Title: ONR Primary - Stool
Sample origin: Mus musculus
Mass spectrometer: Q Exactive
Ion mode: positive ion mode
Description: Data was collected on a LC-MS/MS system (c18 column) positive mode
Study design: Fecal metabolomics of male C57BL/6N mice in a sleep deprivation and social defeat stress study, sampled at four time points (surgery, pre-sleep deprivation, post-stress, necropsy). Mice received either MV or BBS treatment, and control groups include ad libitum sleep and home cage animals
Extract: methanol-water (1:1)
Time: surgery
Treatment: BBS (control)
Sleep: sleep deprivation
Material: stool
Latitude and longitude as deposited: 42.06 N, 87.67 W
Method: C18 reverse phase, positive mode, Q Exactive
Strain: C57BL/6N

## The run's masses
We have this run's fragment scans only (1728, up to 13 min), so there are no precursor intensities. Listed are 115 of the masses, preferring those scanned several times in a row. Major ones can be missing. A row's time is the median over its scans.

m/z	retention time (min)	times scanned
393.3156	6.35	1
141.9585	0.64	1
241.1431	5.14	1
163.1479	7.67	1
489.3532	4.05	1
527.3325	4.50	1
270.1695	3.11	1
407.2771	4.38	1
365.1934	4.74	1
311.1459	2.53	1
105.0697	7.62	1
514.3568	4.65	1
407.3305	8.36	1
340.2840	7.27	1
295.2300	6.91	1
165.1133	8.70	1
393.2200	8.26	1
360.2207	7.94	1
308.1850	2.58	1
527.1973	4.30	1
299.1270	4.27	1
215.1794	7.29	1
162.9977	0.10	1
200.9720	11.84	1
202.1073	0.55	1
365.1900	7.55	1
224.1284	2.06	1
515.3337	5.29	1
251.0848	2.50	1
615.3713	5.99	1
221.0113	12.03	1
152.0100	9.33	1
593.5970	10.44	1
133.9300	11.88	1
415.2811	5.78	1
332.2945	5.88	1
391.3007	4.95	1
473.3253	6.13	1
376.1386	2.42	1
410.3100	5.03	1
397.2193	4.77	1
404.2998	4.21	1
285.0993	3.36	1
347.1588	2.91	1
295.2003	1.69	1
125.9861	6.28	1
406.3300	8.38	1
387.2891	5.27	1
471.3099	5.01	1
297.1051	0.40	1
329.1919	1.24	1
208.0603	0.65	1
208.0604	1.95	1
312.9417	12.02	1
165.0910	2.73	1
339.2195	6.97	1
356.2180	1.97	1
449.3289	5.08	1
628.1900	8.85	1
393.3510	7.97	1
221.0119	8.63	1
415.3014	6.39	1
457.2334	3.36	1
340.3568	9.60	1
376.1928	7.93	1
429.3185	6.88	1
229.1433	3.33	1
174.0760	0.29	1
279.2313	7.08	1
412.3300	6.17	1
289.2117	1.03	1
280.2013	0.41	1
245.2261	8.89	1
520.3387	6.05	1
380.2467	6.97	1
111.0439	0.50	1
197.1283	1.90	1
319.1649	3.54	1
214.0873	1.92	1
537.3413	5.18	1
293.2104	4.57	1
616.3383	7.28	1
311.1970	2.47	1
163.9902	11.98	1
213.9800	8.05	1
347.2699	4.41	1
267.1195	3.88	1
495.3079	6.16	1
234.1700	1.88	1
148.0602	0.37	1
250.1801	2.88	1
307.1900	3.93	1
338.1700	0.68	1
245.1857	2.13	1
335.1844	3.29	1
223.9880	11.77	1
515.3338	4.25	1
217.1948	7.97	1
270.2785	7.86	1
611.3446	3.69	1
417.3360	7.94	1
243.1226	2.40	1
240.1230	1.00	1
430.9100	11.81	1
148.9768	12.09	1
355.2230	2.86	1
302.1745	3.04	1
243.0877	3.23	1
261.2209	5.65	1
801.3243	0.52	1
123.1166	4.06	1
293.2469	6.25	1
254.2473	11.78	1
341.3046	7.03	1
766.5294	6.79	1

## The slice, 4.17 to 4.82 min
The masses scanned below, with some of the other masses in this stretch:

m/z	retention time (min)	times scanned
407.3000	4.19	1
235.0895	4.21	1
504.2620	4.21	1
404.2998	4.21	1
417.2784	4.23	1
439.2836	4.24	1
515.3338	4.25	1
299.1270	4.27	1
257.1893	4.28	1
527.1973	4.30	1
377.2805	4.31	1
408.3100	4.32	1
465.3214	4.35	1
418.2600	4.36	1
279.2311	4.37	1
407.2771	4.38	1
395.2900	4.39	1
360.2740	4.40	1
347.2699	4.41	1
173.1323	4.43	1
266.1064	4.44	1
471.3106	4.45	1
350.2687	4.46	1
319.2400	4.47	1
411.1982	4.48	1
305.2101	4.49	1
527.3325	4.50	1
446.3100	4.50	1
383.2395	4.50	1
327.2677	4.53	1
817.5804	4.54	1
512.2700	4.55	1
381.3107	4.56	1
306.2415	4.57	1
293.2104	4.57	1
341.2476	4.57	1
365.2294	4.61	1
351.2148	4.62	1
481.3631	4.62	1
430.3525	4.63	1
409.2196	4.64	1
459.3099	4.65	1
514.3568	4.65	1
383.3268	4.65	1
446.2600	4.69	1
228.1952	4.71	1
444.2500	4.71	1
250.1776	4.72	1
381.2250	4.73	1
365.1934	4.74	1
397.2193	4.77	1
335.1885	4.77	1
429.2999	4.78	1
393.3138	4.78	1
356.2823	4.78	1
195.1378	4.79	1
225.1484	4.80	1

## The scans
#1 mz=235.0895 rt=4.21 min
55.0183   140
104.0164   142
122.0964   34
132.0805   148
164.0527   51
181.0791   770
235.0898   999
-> Ion C12H15N2OS+, likely [M+H]+ of C12H14N2OS; structure open. Confidence 0.96.
Structure candidates for C12H14N2OS [M+H]+, most likely first: 2-(2,6-dimethylphenyl)imino-1,3-thiazinan-4-one, Cc1cccc(C)c1N=C1NC(=O)CCS1, p=0.49 | 2-(2,4-dimethylphenyl)imino-1,3-thiazinan-4-one, Cc1ccc(N=C2NC(=O)CCS2)c(C)c1, p=0.13 | other, p=0.38
Annotated peaks: 55.0183 = C3H3O+ loss of C9H12N2S | 104.0164 = C3H6NOS+ loss of C9H9N | 122.0964 = C8H12N+ loss of C4H3NOS | 132.0805 = C9H10N+ loss of C3H5NOS | 164.0527 = C9H10NS+ loss of C3H5NO | 181.0791 = C9H13N2S+ loss of C3H2O | 235.0898 = C12H15N2OS+ precursor

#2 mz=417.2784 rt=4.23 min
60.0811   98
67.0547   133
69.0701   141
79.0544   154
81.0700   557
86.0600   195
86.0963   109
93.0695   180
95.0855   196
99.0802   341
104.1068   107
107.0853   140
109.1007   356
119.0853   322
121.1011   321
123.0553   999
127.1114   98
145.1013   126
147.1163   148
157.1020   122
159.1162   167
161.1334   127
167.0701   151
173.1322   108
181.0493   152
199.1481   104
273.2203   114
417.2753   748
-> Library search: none. Tentative formulas, best first: C21H41N2O4S+ 0.21. By mass alone: 173.1322 C13H17+, 159.1162 C12H15+, 147.1163 C11H15+, 145.1013 C11H13+, 127.1114 C8H15O+, 123.0553 C6H7N2O+, 121.1011 C9H13+, 119.0853 C9H11+, 109.1007 C8H13+, 107.0853 C8H11+, 104.1068 C5H14NO+, 99.0802 C6H11O+, 95.0855 C7H11+, 93.0695 C7H9+, 86.0963 C5H12N+, 86.0600 C4H8NO+, 81.0700 C6H9+, 79.0544 C6H7+, 69.0701 C5H9+, 67.0547 C5H7+, 60.0811 C3H10N+.

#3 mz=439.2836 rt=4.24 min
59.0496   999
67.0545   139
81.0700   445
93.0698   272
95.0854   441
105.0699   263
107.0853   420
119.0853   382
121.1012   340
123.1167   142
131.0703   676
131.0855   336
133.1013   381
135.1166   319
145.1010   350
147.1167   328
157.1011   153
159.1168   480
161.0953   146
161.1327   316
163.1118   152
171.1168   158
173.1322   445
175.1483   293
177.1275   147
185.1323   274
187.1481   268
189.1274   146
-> Best ion formula, uncertain: C28H39O4+. Confidence 0.68.
Annotated peaks: 59.0496 = C3H7O+ | 67.0545 = C5H7+ | 81.0700 = C6H9+ | 93.0698 = C7H9+ | 95.0854 = C7H11+ | 105.0699 = C8H9+ | 107.0853 = C8H11+ | 119.0853 = C9H11+ | 121.1012 = C9H13+ | 123.1167 = C9H15+ | 131.0703 = C6H11O3+ | 131.0855 = C10H11+ | 133.1013 = C10H13+ | 135.1166 = C10H15+ | 145.1010 = C11H13+ | 147.1167 = C11H15+ | 157.1011 = C12H13+ | 159.1168 = C12H15+ | 161.0953 = C11H13O+ | 161.1327 = C12H17+ | 163.1118 = C11H15O+ | 171.1168 = C13H15+ | 173.1322 = C13H17+ | 175.1483 = C13H19+ | 177.1275 = C12H17O+ | 185.1323 = C14H17+ | 187.1481 = C14H19+ | 189.1274 = C13H17O+

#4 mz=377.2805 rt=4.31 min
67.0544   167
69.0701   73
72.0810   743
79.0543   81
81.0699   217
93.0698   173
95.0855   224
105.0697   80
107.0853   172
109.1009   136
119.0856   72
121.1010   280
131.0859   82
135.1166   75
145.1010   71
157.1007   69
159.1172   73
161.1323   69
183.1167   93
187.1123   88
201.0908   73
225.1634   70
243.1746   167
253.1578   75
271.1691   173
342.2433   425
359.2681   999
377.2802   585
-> Ion C22H37N2O3+, likely [M+H]+ of C22H36N2O3; structure open. Confidence 0.93.
Annotated peaks: 67.0544 = C5H7+ | 69.0701 = C5H9+ | 72.0810 = C4H10N+ | 79.0543 = C6H7+ | 81.0699 = C6H9+ | 93.0698 = C7H9+ | 95.0855 = C7H11+ | 105.0697 = C8H9+ | 107.0853 = C8H11+ | 109.1009 = C8H13+ | 119.0856 = C9H11+ | 121.1010 = C9H13+ | 131.0859 = C10H11+ | 135.1166 = C10H15+ | 145.1010 = C11H13+ | 157.1007 = C12H13+ | 159.1172 = C12H15+ | 161.1323 = C12H17+ | 183.1167 = C14H15+ | 187.1123 = C13H15O+ loss of C9H22N2O2 | 201.0908 = C13H13O2+ | 243.1746 = C17H23O+ loss of C5H14N2O2 | 342.2433 = C22H32NO2+ loss of H2O + NH3 | 359.2681 = C22H35N2O2+ loss of H2O | 377.2802 = C22H37N2O3+ precursor

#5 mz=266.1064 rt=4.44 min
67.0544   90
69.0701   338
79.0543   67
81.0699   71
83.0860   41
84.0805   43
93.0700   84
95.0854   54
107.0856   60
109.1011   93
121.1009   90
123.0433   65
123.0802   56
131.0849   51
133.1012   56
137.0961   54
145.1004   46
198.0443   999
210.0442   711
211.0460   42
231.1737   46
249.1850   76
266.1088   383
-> Best ion formula, uncertain: C11H16N5OS+. The call may need more than this one scan. Confidence 0.76.
Structure candidates for C11H15N5OS [M+H]+, most likely first: CSc1nc(NCC=C(C)C)c2[nH]c(=O)[nH]c2n1 (in silico), p=0.10 | other, p=0.90
Annotated peaks: 67.0544 = C5H7+ loss of C6H9N5OS | 69.0701 = C5H9+ loss of C6H7N5OS | 79.0543 = C6H7+ loss of C5H9N5OS | 81.0699 = C6H9+ loss of C5H7N5OS | 83.0860 = C6H11+ loss of C5H5N5OS | 84.0805 = C5H10N+ loss of C6H6N4OS | 93.0700 = C7H9+ loss of C4H7N5OS | 95.0854 = C7H11+ loss of C4H5N5OS | 107.0856 = C8H11+ loss of C3H5N5OS | 109.1011 = C8H13+ loss of C3H3N5OS | 123.0802 = C8H11O+ loss of C3H5N5S | 198.0443 = C6H8N5OS+ loss of C5H8 | 210.0442 = C7H8N5OS+ loss of C4H8 | 266.1088 = C11H16N5OS+ precursor

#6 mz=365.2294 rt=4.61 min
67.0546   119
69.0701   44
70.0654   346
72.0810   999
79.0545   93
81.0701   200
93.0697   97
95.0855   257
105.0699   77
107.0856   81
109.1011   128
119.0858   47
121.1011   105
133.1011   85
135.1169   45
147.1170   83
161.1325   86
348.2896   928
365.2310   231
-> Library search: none. No confident formula. By mass alone: 161.1325 C12H17+, 147.1170 C11H15+, 133.1011 C10H13+, 121.1011 C9H13+, 109.1011 C8H13+, 107.0856 C8H11+, 105.0699 C8H9+, 95.0855 C7H11+, 93.0697 C7H9+, 81.0701 C6H9+, 79.0545 C6H7+, 72.0810 C4H10N+, 70.0654 C4H8N+, 67.0546 C5H7+. Possible markers: 70.0654 (proline immonium).

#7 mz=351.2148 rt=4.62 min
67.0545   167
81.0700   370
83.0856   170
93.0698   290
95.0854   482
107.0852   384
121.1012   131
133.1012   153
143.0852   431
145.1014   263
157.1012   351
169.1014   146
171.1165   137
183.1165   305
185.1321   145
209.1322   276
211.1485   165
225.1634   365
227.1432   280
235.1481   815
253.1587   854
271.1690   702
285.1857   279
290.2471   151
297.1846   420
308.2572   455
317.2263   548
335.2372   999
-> Probably not a sample metabolite as such: calcium adduct ion, CaC18H35N2S+. Confidence 0.50.

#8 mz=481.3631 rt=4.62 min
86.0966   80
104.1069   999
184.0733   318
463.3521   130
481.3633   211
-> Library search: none. No confident formula. Losses from the precursor: H2O to 463.3521. By mass alone: 104.1069 C5H14NO+, 86.0966 C5H12N+. Possible markers: 104.1069 (choline).

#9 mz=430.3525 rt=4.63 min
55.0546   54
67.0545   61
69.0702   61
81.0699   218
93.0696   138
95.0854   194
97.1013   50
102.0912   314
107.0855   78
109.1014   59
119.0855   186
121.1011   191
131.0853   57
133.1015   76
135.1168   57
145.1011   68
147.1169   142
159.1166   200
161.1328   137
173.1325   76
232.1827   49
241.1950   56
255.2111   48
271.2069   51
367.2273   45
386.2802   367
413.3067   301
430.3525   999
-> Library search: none. No confident formula. By mass alone: 173.1325 C13H17+, 161.1328 C12H17+, 159.1166 C12H15+, 147.1169 C11H15+, 145.1011 C11H13+, 135.1168 C10H15+, 133.1015 C10H13+, 131.0853 C10H11+, 121.1011 C9H13+, 119.0855 C9H11+, 109.1014 C8H13+, 107.0855 C8H11+, 102.0912 C5H12NO+, 97.1013 C7H13+, 95.0854 C7H11+, 93.0696 C7H9+, 81.0699 C6H9+, 69.0702 C5H9+, 67.0545 C5H7+, 55.0546 C4H7+.

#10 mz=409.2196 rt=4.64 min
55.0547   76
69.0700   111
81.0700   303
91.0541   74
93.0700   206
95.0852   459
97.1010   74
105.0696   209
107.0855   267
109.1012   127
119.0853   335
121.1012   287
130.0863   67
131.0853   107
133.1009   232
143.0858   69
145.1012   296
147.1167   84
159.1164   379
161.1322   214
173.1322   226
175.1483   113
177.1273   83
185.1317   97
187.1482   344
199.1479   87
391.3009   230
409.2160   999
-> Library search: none. No confident formula. By mass alone: 173.1322 C13H17+, 161.1322 C12H17+, 159.1164 C12H15+, 147.1167 C11H15+, 145.1012 C11H13+, 143.0858 C11H11+, 133.1009 C10H13+, 131.0853 C10H11+, 130.0863 C6H12NO2+, 121.1012 C9H13+, 119.0853 C9H11+, 109.1012 C8H13+, 107.0855 C8H11+, 105.0696 C8H9+, 97.1010 C7H13+, 95.0852 C7H11+, 93.0700 C7H9+, 91.0541 C7H7+, 81.0700 C6H9+, 69.0700 C5H9+, 55.0547 C4H7+. Possible markers: 91.0541 (benzyl or tropylium).

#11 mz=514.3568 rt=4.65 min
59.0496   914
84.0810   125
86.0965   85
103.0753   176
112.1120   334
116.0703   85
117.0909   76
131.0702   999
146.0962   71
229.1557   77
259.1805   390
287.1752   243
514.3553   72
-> Best ion formula, uncertain: C24H52NO10+. Confidence 0.82.
Annotated peaks: 59.0496 = C3H7O+ | 103.0753 = C5H11O2+ | 117.0909 = C6H13O2+ | 131.0702 = C6H11O3+ | 514.3553 = C24H52NO10+ precursor

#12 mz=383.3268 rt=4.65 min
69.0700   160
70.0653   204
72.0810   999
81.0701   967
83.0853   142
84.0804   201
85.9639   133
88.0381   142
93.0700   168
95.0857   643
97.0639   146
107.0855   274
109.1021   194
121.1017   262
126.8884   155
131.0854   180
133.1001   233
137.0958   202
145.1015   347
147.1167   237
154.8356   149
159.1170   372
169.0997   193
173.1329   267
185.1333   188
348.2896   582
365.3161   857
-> Ion C22H43N2O3+, likely [M+H]+ of C22H42N2O3; structure open. A better scan would help confirm this. Confidence 0.91.
Annotated peaks: 69.0700 = C5H9+ | 70.0653 = C4H8N+ | 72.0810 = C4H10N+ | 81.0701 = C6H9+ | 83.0853 = C6H11+ | 84.0804 = C5H10N+ | 93.0700 = C7H9+ | 95.0857 = C7H11+ | 97.0639 = C6H9O+ | 107.0855 = C8H11+ | 109.1021 = C8H13+ | 121.1017 = C9H13+ | 131.0854 = C10H11+ | 137.0958 = C9H13O+ | 145.1015 = C11H13+ | 147.1167 = C11H15+ | 159.1170 = C12H15+ | 173.1329 = C13H17+ | 185.1333 = C14H17+ | 348.2896 = C22H38NO2+ loss of H2O + NH3 | 365.3161 = C22H41N2O2+ loss of H2O

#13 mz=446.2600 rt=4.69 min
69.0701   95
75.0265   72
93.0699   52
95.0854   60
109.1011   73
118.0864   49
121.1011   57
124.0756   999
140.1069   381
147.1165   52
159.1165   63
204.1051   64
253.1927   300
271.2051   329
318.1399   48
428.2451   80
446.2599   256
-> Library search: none. No confident formula. By mass alone: 159.1165 C12H15+, 147.1165 C11H15+, 140.1069 C8H14NO+, 124.0756 C7H10NO+, 121.1011 C9H13+, 109.1011 C8H13+, 95.0854 C7H11+, 93.0699 C7H9+, 69.0701 C5H9+.

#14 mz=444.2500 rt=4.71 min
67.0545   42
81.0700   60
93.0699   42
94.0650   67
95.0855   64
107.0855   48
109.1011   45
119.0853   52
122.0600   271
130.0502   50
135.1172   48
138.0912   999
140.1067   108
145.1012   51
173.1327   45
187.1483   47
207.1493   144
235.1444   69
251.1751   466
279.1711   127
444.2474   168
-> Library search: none. Tentative formulas, best first: C24H34N3O5+ 0.09. By mass alone: 145.1012 C11H13+, 140.1067 C8H14NO+, 138.0912 C8H12NO+, 122.0600 C7H8NO+, 119.0853 C9H11+, 95.0855 C7H11+, 94.0650 C6H8N+, 81.0700 C6H9+.

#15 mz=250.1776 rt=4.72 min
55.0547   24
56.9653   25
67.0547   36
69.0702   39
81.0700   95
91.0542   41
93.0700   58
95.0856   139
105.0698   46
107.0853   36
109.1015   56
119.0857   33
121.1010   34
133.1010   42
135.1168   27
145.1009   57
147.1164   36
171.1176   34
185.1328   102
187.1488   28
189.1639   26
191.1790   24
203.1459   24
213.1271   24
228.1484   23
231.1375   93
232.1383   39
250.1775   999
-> Ion C13H25NNaO2+, likely [M+Na]+ of C13H25NO2; structure open. Another ion of the same compound would help confirm this. Confidence 0.79.
Annotated peaks: 55.0547 = C4H7+ loss of C9H18NNaO2 | 67.0547 = C5H7+ loss of C8H18NNaO2 | 69.0702 = C5H9+ loss of C8H16NNaO2 | 81.0700 = C6H9+ loss of C7H16NNaO2 | 91.0542 = C7H7+ | 93.0700 = C7H9+ | 95.0856 = C7H11+ loss of C6H14NNaO2 | 105.0698 = C8H9+ | 107.0853 = C8H11+ | 109.1015 = C8H13+ loss of C5H12NNaO2 | 119.0857 = C9H11+ | 121.1010 = C9H13+ | 133.1010 = C10H13+ | 135.1168 = C10H15+ | 145.1009 = C11H13+ | 147.1164 = C11H15+ | 250.1775 = C13H25NNaO2+ precursor

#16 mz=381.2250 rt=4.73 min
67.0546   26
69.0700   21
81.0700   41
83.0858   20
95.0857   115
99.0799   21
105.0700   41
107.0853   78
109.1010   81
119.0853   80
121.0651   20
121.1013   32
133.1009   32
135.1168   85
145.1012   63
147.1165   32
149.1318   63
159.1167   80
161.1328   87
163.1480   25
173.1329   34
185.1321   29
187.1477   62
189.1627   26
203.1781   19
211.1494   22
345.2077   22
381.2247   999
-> Best ion formula, uncertain: C19H34NaO6+. Another ion of the same compound would help confirm this. Confidence 0.66.
Annotated peaks: 67.0546 = C5H7+ | 69.0700 = C5H9+ | 81.0700 = C6H9+ | 83.0858 = C6H11+ | 95.0857 = C7H11+ | 99.0799 = C6H11O+ | 105.0700 = C8H9+ | 107.0853 = C8H11+ | 109.1010 = C8H13+ | 119.0853 = C9H11+ | 121.0651 = C8H9O+ | 121.1013 = C9H13+ | 133.1009 = C10H13+ | 135.1168 = C10H15+ | 145.1012 = C11H13+ | 147.1165 = C11H15+ | 149.1318 = C11H17+ | 159.1167 = C12H15+ | 161.1328 = C12H17+ | 163.1480 = C12H19+ | 173.1329 = C13H17+ | 185.1321 = C14H17+ | 187.1477 = C14H19+ | 189.1627 = C14H21+ | 381.2247 = C19H34NaO6+ precursor

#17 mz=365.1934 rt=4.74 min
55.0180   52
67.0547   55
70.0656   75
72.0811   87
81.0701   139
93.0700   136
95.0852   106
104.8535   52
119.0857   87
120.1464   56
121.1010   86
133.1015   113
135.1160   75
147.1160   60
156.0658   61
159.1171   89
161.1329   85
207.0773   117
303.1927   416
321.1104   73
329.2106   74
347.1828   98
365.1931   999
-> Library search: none. No confident formula. Losses from the precursor: H2O to 347.1828. By mass alone: 161.1329 C12H17+, 159.1171 C12H15+, 156.0658 C7H10NO3+, 133.1015 C10H13+, 121.1010 C9H13+, 119.0857 C9H11+, 95.0852 C7H11+, 93.0700 C7H9+, 81.0701 C6H9+, 72.0811 C4H10N+, 70.0656 C4H8N+, 67.0547 C5H7+, 55.0180 C3H3O+. Possible markers: 70.0656 (proline immonium).

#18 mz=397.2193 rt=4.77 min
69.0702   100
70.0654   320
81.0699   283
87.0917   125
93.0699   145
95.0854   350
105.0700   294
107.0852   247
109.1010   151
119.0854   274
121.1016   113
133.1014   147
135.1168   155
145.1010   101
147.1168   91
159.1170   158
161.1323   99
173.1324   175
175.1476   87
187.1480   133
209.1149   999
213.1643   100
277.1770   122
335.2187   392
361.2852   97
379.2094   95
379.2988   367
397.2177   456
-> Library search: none. No confident formula. By mass alone: 173.1324 C13H17+, 161.1323 C12H17+, 159.1170 C12H15+, 147.1168 C11H15+, 145.1010 C11H13+, 135.1168 C10H15+, 133.1014 C10H13+, 121.1016 C9H13+, 119.0854 C9H11+, 109.1010 C8H13+, 107.0852 C8H11+, 105.0700 C8H9+, 95.0854 C7H11+, 93.0699 C7H9+, 87.0917 C4H11N2+, 81.0699 C6H9+, 70.0654 C4H8N+, 69.0702 C5H9+. Possible markers: 70.0654 (proline immonium).

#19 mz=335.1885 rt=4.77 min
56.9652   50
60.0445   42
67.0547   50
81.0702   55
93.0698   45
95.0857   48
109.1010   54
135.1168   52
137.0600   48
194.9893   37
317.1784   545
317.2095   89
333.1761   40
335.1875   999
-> Best ion formula, uncertain: C19H28ClN2O+. A better scan would help confirm this. Confidence 0.82.
Annotated peaks: 60.0445 = C2H6NO+ | 67.0547 = C5H7+ | 81.0702 = C6H9+ | 93.0698 = C7H9+ | 95.0857 = C7H11+ | 109.1010 = C8H13+ | 135.1168 = C10H15+ | 317.1784 = C19H26ClN2+ loss of H2O | 335.1875 = C19H28ClN2O+ precursor

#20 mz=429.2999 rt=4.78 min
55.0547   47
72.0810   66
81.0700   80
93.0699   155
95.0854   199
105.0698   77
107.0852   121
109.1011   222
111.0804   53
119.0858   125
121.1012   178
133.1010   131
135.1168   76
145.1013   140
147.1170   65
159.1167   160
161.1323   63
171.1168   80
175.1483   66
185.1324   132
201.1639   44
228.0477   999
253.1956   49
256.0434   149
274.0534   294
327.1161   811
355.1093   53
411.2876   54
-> Composition C27H41O4+; not identified further. Some main peaks are unassigned, so the spectrum may be mixed.

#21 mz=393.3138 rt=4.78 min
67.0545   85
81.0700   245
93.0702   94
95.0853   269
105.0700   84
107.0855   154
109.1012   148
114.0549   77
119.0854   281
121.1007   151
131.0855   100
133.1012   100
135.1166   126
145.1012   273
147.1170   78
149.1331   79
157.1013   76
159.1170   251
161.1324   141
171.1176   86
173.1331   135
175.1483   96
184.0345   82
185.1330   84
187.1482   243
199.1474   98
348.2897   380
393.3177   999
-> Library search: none. No confident formula. By mass alone: 173.1331 C13H17+, 161.1324 C12H17+, 159.1170 C12H15+, 157.1013 C12H13+, 147.1170 C11H15+, 145.1012 C11H13+, 135.1166 C10H15+, 133.1012 C10H13+, 131.0855 C10H11+, 121.1007 C9H13+, 119.0854 C9H11+, 114.0549 C5H8NO2+, 109.1012 C8H13+, 107.0855 C8H11+, 105.0700 C8H9+, 95.0853 C7H11+, 93.0702 C7H9+, 81.0700 C6H9+, 67.0545 C5H7+.

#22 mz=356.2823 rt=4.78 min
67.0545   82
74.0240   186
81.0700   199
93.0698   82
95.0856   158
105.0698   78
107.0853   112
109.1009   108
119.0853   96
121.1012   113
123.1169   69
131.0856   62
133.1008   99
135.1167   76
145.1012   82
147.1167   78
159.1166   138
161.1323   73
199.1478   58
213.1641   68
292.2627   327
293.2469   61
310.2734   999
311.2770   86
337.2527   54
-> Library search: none. No confident formula. By mass alone: 147.1167 C11H15+, 145.1012 C11H13+, 135.1167 C10H15+, 133.1008 C10H13+, 131.0856 C10H11+, 123.1169 C9H15+, 121.1012 C9H13+, 119.0853 C9H11+, 109.1009 C8H13+, 107.0853 C8H11+, 105.0698 C8H9+, 95.0856 C7H11+, 93.0698 C7H9+, 81.0700 C6H9+, 74.0240 C2H4NO2+, 67.0545 C5H7+.

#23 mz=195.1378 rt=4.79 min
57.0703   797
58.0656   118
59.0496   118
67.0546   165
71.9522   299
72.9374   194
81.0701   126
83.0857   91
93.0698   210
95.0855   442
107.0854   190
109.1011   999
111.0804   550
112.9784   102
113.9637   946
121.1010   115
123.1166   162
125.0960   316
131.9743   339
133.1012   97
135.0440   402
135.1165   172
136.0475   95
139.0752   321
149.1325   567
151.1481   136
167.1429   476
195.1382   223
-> Ion C12H19O2+, likely [M+H]+ of C12H18O2; structure open. Confidence 0.73.
Annotated peaks: 57.0703 = C4H9+ loss of C8H10O2 | 59.0496 = C3H7O+ loss of C9H12O | 67.0546 = C5H7+ loss of C7H12O2 | 81.0701 = C6H9+ loss of C6H10O2 | 83.0857 = C6H11+ loss of C6H8O2 | 93.0698 = C7H9+ loss of C5H10O2 | 95.0855 = C7H11+ loss of C5H8O2 | 107.0854 = C8H11+ loss of C4H8O2 | 109.1011 = C8H13+ loss of C4H6O2 | 111.0804 = C7H11O+ loss of C5H8O | 121.1010 = C9H13+ loss of C3H6O2 | 123.1166 = C9H15+ loss of C3H4O2 | 125.0960 = C8H13O+ loss of C4H6O | 133.1012 = C10H13+ loss of C2H6O2 | 135.1165 = C10H15+ loss of C2H4O2 | 139.0752 = C8H11O2+ loss of C4H8 | 149.1325 = C11H17+ loss of CH2O2 | 151.1481 = C11H19+ loss of CO2 | 167.1429 = C11H19O+ loss of CO | 195.1382 = C12H19O2+ precursor

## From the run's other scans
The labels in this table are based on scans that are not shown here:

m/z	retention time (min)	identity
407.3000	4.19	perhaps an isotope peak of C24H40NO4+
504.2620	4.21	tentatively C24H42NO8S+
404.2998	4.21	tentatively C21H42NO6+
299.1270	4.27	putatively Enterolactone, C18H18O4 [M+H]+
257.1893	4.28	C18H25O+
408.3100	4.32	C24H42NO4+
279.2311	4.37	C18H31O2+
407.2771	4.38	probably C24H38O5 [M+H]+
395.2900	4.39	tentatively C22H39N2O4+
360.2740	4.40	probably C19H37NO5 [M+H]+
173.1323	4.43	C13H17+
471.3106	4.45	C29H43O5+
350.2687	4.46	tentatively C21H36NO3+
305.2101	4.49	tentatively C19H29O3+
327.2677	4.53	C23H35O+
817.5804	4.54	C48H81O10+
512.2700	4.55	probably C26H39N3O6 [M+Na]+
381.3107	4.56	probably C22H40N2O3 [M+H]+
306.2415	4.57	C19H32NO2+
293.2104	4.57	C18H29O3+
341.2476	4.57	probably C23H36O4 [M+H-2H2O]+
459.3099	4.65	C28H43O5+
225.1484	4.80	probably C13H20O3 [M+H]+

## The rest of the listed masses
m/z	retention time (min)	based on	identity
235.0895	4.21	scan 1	probably C12H14N2OS [M+H]+
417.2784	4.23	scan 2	unassigned
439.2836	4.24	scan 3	tentatively C28H39O4+
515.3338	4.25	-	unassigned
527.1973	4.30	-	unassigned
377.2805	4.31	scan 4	probably C22H36N2O3 [M+H]+
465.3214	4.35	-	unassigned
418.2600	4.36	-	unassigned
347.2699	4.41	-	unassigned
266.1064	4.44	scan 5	tentatively C11H16N5OS+
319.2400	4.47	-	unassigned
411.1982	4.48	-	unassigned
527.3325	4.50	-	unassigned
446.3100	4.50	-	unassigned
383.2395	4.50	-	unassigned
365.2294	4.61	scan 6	unassigned
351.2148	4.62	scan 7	probably a calcium adduct ion
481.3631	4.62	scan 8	unassigned
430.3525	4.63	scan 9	unassigned
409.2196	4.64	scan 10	unassigned
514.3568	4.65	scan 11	tentatively C24H52NO10+
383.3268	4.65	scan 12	probably C22H42N2O3 [M+H]+
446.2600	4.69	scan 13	unassigned
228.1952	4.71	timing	probably [M+H]+ of the molecule that gives 250.1776 (C13H25NO2)
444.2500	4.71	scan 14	unassigned
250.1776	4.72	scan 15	probably C13H25NO2 [M+Na]+
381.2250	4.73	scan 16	tentatively C19H34NaO6+
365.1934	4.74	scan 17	unassigned
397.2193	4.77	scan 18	unassigned
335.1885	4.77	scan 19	tentatively C19H28ClN2O+
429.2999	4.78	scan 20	probably C27H41O4+ (the spectrum may be mixed)
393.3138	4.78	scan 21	unassigned
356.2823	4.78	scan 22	unassigned
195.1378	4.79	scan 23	probably C12H18O2 [M+H]+

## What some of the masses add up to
- At 4.72 min, 2 masses probably come from one molecule, C13H25NO2: 250.1776 [M+Na]+ and 228.1952 [M+H]+.